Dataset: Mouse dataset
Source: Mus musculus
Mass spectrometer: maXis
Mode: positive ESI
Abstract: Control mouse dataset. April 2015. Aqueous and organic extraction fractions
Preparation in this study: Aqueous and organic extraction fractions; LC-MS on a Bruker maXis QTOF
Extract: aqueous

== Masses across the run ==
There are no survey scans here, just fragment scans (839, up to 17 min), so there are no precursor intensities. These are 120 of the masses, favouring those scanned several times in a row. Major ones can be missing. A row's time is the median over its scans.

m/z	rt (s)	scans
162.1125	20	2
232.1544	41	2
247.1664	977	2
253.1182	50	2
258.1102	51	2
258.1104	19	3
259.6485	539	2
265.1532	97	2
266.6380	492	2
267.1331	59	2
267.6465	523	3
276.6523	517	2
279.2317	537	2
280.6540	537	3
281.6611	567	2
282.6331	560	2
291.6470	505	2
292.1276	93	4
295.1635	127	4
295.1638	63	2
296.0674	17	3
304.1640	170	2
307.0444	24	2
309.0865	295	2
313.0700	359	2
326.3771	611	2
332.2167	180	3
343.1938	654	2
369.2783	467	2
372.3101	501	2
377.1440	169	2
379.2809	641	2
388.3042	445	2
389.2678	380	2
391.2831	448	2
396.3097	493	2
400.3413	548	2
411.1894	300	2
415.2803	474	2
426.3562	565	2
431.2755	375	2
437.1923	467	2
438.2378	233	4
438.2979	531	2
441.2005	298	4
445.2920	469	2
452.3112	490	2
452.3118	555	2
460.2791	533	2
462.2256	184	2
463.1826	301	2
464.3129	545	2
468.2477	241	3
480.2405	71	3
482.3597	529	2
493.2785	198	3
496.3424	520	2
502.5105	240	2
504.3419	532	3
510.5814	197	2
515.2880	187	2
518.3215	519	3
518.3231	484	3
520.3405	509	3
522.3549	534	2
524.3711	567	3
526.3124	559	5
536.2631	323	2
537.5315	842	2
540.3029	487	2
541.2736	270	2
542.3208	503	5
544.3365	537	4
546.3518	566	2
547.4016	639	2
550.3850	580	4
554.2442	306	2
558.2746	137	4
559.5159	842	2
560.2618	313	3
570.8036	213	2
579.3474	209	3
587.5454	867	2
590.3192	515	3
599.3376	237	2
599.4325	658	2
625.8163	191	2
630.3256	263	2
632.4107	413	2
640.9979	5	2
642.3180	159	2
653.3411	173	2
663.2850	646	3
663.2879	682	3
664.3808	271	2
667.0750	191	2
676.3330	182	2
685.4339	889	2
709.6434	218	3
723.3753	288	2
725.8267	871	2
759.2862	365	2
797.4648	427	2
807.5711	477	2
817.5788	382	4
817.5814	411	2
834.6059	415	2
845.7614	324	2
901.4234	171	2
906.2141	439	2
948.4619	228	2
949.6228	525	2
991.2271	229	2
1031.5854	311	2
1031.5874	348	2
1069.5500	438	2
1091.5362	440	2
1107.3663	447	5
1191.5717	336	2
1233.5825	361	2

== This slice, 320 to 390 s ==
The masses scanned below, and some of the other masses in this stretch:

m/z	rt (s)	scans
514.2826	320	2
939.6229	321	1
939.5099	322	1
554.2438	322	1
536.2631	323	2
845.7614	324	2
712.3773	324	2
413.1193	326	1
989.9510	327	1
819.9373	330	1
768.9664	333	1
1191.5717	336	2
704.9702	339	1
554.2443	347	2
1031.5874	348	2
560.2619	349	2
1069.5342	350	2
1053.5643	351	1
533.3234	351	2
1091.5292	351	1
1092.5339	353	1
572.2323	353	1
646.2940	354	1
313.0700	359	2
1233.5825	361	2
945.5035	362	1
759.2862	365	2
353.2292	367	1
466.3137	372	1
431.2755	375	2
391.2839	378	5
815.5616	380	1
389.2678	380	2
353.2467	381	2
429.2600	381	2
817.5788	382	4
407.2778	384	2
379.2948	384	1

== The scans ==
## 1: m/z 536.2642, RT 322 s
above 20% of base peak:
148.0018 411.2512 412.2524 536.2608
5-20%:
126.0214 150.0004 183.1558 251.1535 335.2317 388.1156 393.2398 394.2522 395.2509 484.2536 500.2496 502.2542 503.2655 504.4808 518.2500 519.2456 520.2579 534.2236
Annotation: C26H43NNaO7S+; most likely C26H43NO7S as [M+Na]+. No structure assigned. Likely class: Steroids and steroid derivatives.
Assigned peaks:
  536.2608: C26H43NNaO7S+ precursor
  518.2500: C26H41NNaO6S+ loss of H2O
  411.2512: C21H40NaO4S+
  335.2317: C22H32NaO+
  126.0214: C2H8NO3S+

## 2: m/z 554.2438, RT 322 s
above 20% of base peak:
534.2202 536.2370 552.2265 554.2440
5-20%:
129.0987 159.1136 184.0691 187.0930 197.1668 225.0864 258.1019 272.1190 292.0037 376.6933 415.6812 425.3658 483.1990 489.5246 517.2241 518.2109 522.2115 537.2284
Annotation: Ranked ion formulas (unconfirmed): C27H35F3N3O6+ 0.11.

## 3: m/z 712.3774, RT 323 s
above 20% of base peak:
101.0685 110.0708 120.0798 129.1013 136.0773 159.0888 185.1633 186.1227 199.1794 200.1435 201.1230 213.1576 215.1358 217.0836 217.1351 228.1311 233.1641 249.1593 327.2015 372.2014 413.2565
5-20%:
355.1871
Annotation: Small ions: 120.0798 C8H10N+. Possible markers: 120.0798 (phenylalanine immonium).

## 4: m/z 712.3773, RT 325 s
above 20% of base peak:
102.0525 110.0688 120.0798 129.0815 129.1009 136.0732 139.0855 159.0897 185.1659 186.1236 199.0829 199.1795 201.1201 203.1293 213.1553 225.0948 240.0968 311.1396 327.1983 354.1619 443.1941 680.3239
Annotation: Small ions: 120.0798 C8H10N+. Possible markers: 120.0798 (phenylalanine immonium).

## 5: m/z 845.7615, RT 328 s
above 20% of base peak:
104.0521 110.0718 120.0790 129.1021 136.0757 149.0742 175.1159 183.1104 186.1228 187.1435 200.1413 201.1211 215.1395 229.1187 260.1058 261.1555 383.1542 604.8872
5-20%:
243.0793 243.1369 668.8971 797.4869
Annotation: Small ions: 136.0757 C8H10NO+. Possible markers: 136.0757 (tyrosine immonium).

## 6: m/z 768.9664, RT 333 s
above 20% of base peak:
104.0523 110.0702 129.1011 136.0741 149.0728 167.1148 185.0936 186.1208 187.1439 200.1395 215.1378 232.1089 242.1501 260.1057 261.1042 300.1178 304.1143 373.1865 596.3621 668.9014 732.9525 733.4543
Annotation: Small ions: 110.0702 C5H8N3+. Possible markers: 110.0702 (histidine immonium).

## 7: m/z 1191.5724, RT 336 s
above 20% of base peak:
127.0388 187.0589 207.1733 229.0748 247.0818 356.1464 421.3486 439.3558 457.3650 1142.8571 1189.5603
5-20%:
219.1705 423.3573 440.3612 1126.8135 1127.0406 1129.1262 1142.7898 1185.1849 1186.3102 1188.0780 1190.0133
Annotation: Small ions: 127.0388 C6H7O3+.

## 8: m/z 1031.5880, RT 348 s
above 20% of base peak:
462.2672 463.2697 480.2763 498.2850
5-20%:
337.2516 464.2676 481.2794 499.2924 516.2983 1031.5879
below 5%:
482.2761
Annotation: Ion formula C52H91N2O14S2+; adduct and structure open.

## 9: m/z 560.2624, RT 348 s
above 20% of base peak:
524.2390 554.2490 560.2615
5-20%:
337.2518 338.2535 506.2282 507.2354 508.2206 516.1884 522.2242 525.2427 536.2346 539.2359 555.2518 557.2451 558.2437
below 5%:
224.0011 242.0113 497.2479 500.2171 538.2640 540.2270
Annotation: Mass differences fit 2 H2O to 524.2390, 3 H2O to 506.2282.

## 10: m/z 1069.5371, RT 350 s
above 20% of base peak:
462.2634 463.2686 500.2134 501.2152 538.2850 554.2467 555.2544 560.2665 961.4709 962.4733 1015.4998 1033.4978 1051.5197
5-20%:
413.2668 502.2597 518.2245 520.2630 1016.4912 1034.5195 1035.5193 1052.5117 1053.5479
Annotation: Tentative composition C52H90KN2O14S2+. This ion alone may not settle the call.
Assigned peaks:
  1052.5117: C52H87KNO14S2+ loss of NH3
  1033.4978: C52H84KNO13S2+•
  1016.4912: C52H83KNO12S2+ loss of 2 H2O + NH3
  1015.4998: C48H84KN2O14S2+ loss of C4H6
  962.4733: C45H81KNO14S2+

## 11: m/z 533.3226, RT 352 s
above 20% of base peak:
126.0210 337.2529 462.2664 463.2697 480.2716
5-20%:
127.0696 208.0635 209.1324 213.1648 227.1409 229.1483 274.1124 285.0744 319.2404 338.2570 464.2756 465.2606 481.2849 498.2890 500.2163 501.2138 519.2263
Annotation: C26H45NO7S, [M+NH4]+: Taurocholic acid or an isomer (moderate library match). CC(CCC(O)=NCCS(=O)(=O)O)C1CCC2C3C(O)CC4CC(O)CCC4(C)C3CC(O)C12C.
Assigned peaks:
  462.2664: C26H40NO4S+
  337.2529: C21H37OS+
  227.1409: C16H19O+
  209.1324: C16H17+
  208.0635: C7H14NO4S+
  126.0210: C2H8NO3S+

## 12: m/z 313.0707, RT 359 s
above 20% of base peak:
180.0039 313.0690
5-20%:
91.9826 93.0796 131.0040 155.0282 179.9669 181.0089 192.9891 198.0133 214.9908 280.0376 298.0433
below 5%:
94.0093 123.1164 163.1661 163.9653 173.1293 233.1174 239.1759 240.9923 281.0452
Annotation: Tentative composition C17H13O6+.
Structure candidates for C17H12O6 [M+H]+, most likely first:
  COc1ccc(-c2coc3cc(C(=O)O)cc(O)c3c2=O)cc1 0.06
  Irisone A, COc1ccccc1-c1coc2cc3c(c(O)c2c1=O)OCO3 0.04
  Betavulgarin, COc1c2c(cc3occ(-c4ccccc4O)c(=O)c13)OCO2 0.04
  something else 0.86

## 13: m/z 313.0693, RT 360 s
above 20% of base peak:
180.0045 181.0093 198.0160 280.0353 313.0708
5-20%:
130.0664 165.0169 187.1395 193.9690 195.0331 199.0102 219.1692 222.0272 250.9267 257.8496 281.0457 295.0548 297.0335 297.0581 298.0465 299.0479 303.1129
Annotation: Ion formula C17H13O6+; adduct and structure open.
Structure candidates for C17H12O6 [M+H]+, most likely first:
  Betavulgarin, COc1c2c(cc3occ(-c4ccccc4O)c(=O)c13)OCO2 0.28
  Irisone A, COc1ccccc1-c1coc2cc3c(c(O)c2c1=O)OCO3 0.09
  something else 0.63
Assigned peaks:
  313.0708: C17H13O6+ precursor
  298.0465: C16H10O6+•
  198.0160: C8H6O6+•
  165.0169: C8H5O4+

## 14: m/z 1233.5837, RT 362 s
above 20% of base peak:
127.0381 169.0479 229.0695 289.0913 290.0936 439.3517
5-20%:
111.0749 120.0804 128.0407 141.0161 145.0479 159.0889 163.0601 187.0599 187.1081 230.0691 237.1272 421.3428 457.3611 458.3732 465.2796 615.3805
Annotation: Small ions: 120.0804 C8H10N+.

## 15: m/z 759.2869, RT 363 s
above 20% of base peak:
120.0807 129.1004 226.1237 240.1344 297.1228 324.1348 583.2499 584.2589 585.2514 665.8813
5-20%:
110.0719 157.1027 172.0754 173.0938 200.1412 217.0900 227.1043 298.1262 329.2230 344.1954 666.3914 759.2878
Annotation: Small ions: 120.0807 C8H10N+. Possible markers: 120.0807 (phenylalanine immonium).

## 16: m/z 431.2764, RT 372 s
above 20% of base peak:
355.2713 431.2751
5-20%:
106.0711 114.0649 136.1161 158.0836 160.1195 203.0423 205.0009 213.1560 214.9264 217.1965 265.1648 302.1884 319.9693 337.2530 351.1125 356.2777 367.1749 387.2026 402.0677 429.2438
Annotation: Ion formula C24H40NaO5+; adduct and structure open. A better scan would help confirm this.

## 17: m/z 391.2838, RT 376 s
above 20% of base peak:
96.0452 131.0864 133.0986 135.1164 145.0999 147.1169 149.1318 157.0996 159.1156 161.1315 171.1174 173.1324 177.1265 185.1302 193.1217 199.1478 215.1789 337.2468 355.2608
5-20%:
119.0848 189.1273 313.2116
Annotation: Ion formula C24H39O4+; adduct and structure open.
Assigned peaks:
  355.2608: C24H35O2+ loss of 2 H2O
  215.1789: C16H23+
  199.1478: C15H19+
  193.1217: C12H17O2+
  189.1273: C13H17O+
  177.1265: C12H17O+
  173.1324: C13H17+
  161.1315: C12H17+
  159.1156: C12H15+
  157.0996: C12H13+
  149.1318: C11H17+
  147.1169: C11H15+
  145.0999: C11H13+
  135.1164: C10H15+
  119.0848: C9H11+

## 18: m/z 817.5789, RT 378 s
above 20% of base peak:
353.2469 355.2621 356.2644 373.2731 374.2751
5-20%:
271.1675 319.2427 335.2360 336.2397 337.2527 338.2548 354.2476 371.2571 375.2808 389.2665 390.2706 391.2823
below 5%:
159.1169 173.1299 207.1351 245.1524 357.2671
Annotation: Ion formula C48H81O10+; adduct and structure open. Likely class: Steroids and steroid derivatives.
Assigned peaks:
  391.2823: C24H39O4+
  389.2665: C24H37O4+
  373.2731: C24H37O3+
  371.2571: C24H35O3+
  355.2621: C24H35O2+
  353.2469: C24H33O2+
  337.2527: C24H33O+
  335.2360: C24H31O+
  271.1675: C18H23O2+
  245.1524: C16H21O2+
  159.1169: C12H15+

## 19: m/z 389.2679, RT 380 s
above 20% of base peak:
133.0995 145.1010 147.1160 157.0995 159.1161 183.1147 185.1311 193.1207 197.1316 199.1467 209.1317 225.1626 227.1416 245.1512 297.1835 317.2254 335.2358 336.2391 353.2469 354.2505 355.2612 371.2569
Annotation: Ion formula C24H37O4+; adduct and structure open.
Assigned peaks:
  371.2569: C24H35O3+ loss of H2O
  353.2469: C24H33O2+ loss of 2 H2O
  335.2358: C24H31O+ loss of 3 H2O
  317.2254: C24H29+
  245.1512: C16H21O2+
  227.1416: C16H19O+
  225.1626: C17H21+
  209.1317: C16H17+
  199.1467: C15H19+
  197.1316: C15H17+
  193.1207: C12H17O2+
  185.1311: C14H17+
  159.1161: C12H15+
  157.0995: C12H13+
  147.1160: C11H15+
  145.1010: C11H13+

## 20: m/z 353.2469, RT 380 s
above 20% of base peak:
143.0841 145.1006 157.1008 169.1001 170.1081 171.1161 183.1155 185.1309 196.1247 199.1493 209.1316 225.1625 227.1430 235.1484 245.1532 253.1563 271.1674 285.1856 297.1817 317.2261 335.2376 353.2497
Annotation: Mass differences fit 2 H2O to 317.2261. Small ions: 171.1161 C13H15+, 169.1001 C13H13+, 157.1008 C12H13+, 145.1006 C11H13+, 143.0841 C11H11+.

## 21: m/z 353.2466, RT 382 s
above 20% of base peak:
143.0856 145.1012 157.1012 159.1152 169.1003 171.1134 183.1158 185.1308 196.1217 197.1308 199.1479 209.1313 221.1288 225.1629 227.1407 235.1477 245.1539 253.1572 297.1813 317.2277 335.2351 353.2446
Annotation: Ion formula C24H33O2+; adduct and structure open. Likely class: Steroids and steroid derivatives. May be an in-source fragment.
Assigned peaks:
  353.2446: C24H33O2+ precursor
  335.2351: C24H31O+ loss of H2O
  253.1572: C18H21O+
  235.1477: C18H19+
  227.1407: C16H19O+
  225.1629: C17H21+
  209.1313: C16H17+
  199.1479: C15H19+
  197.1308: C15H17+
  185.1308: C14H17+
  183.1158: C14H15+
  169.1003: C13H13+
  159.1152: C12H15+
  157.1012: C12H13+
  145.1012: C11H13+
  143.0856: C11H11+

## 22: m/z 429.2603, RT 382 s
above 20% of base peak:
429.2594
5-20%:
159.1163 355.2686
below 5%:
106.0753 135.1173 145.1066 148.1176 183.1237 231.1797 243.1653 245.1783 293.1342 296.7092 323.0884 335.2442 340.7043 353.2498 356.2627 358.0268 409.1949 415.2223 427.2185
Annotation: Ion formula C24H38NaO5+; adduct and structure open. A better scan would help confirm this.

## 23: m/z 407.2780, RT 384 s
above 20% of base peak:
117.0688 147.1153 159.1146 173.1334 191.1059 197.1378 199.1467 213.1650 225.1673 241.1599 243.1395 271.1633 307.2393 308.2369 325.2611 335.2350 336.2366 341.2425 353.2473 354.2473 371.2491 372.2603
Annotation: Ion formula C24H39O5+; adduct and structure open.

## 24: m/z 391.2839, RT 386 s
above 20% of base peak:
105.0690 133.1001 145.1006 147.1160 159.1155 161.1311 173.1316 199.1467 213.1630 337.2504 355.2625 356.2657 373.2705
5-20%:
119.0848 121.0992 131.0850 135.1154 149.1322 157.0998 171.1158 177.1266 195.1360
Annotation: Ion formula C24H39O4+; adduct and structure open.
Assigned peaks:
  373.2705: C24H37O3+ loss of H2O
  355.2625: C24H35O2+ loss of 2 H2O
  337.2504: C24H33O+ loss of 3 H2O
  213.1630: C16H21+
  199.1467: C15H19+
  195.1360: C12H19O2+
  177.1266: C12H17O+
  173.1316: C13H17+
  171.1158: C13H15+
  161.1311: C12H17+
  159.1155: C12H15+
  157.0998: C12H13+
  149.1322: C11H17+
  147.1160: C11H15+
  145.1006: C11H13+
  135.1154: C10H15+
  133.1001: C10H13+
  131.0850: C10H11+
  119.0848: C9H11+
  105.0690: C8H9+

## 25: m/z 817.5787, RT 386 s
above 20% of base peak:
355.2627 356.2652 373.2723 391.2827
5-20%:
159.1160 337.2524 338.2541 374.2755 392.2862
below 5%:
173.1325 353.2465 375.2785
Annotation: Ion formula C48H81O10+; adduct and structure open. Likely class: Steroids and steroid derivatives.
Assigned peaks:
  391.2827: C24H39O4+
  373.2723: C24H37O3+
  355.2627: C24H35O2+
  353.2465: C24H33O2+
  337.2524: C24H33O+
  173.1325: C13H17+
  159.1160: C12H15+

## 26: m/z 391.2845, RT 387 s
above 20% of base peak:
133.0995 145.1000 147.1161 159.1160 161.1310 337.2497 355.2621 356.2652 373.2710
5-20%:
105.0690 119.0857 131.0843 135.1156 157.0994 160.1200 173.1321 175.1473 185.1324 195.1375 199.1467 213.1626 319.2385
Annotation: Ion formula C24H39O4+; adduct and structure open. Likely class: Steroids and steroid derivatives.
Assigned peaks:
  373.2710: C24H37O3+ loss of H2O
  355.2621: C24H35O2+ loss of 2 H2O
  337.2497: C24H33O+ loss of 3 H2O
  213.1626: C16H21+
  199.1467: C15H19+
  195.1375: C12H19O2+
  185.1324: C14H17+
  175.1473: C13H19+
  173.1321: C13H17+
  161.1310: C12H17+
  159.1160: C12H15+
  157.0994: C12H13+
  147.1161: C11H15+
  145.1000: C11H13+
  135.1156: C10H15+
  131.0843: C10H11+
  119.0857: C9H11+
  105.0690: C8H9+

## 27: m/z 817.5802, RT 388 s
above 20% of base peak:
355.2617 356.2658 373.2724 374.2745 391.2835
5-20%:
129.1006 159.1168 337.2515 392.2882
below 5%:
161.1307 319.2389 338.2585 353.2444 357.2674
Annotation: Ion formula C48H81O10+; adduct and structure open.
Assigned peaks:
  391.2835: C24H39O4+
  373.2724: C24H37O3+
  355.2617: C24H35O2+
  353.2444: C24H33O2+
  337.2515: C24H33O+
  319.2389: C24H31+
  159.1168: C12H15+

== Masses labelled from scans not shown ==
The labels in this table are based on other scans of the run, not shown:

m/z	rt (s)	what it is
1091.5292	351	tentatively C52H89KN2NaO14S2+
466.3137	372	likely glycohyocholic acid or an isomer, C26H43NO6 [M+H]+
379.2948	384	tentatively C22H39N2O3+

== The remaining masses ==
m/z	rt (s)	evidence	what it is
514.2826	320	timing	probably [M+H]+ of the molecule that gives 536.2631 (C26H43NO7S)
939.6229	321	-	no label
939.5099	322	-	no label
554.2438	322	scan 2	no label
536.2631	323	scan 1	probably C26H43NO7S [M+Na]+
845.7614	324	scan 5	no label
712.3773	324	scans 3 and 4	no label
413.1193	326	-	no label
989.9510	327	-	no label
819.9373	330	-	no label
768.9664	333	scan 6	no label
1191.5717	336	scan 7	no label
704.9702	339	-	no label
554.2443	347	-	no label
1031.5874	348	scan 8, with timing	probably [2M+H]+ of the molecule that gives 533.3234 (tentatively Taurocholic acid or an isomer)
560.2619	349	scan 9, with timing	probably [M+2Na-H]+ of the molecule that gives 533.3234 (tentatively Taurocholic acid or an isomer)
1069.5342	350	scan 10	tentatively C52H90KN2O14S2+
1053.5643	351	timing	probably [2M+Na]+ of the molecule that gives 533.3234 (tentatively Taurocholic acid or an isomer)
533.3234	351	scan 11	tentatively Taurocholic acid or an isomer, C26H45NO7S [M+NH4]+
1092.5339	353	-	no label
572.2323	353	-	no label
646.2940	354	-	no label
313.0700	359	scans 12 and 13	tentatively C17H13O6+
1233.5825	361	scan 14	no label
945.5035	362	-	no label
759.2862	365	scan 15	no label
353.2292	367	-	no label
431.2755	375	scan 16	probably C24H40NaO5+
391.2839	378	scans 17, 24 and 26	C24H39O4+
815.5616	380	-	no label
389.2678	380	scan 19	C24H37O4+
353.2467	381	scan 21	C24H33O2+
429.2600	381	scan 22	probably C24H38NaO5+
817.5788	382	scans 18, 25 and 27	C48H81O10+
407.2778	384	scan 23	probably C24H39O5+

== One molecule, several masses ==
- At 323 s, 2 masses probably come from one molecule, C26H43NO7S: 536.2631 [M+Na]+ and 514.2826 [M+H]+.
- At 351 s, 4 masses probably come from one molecule, tentatively Taurocholic acid or an isomer (C26H45NO7S): 533.3234 [M+NH4]+, 560.2619 [M+2Na-H]+, 1031.5874 [2M+H]+ and 1053.5643 [2M+Na]+.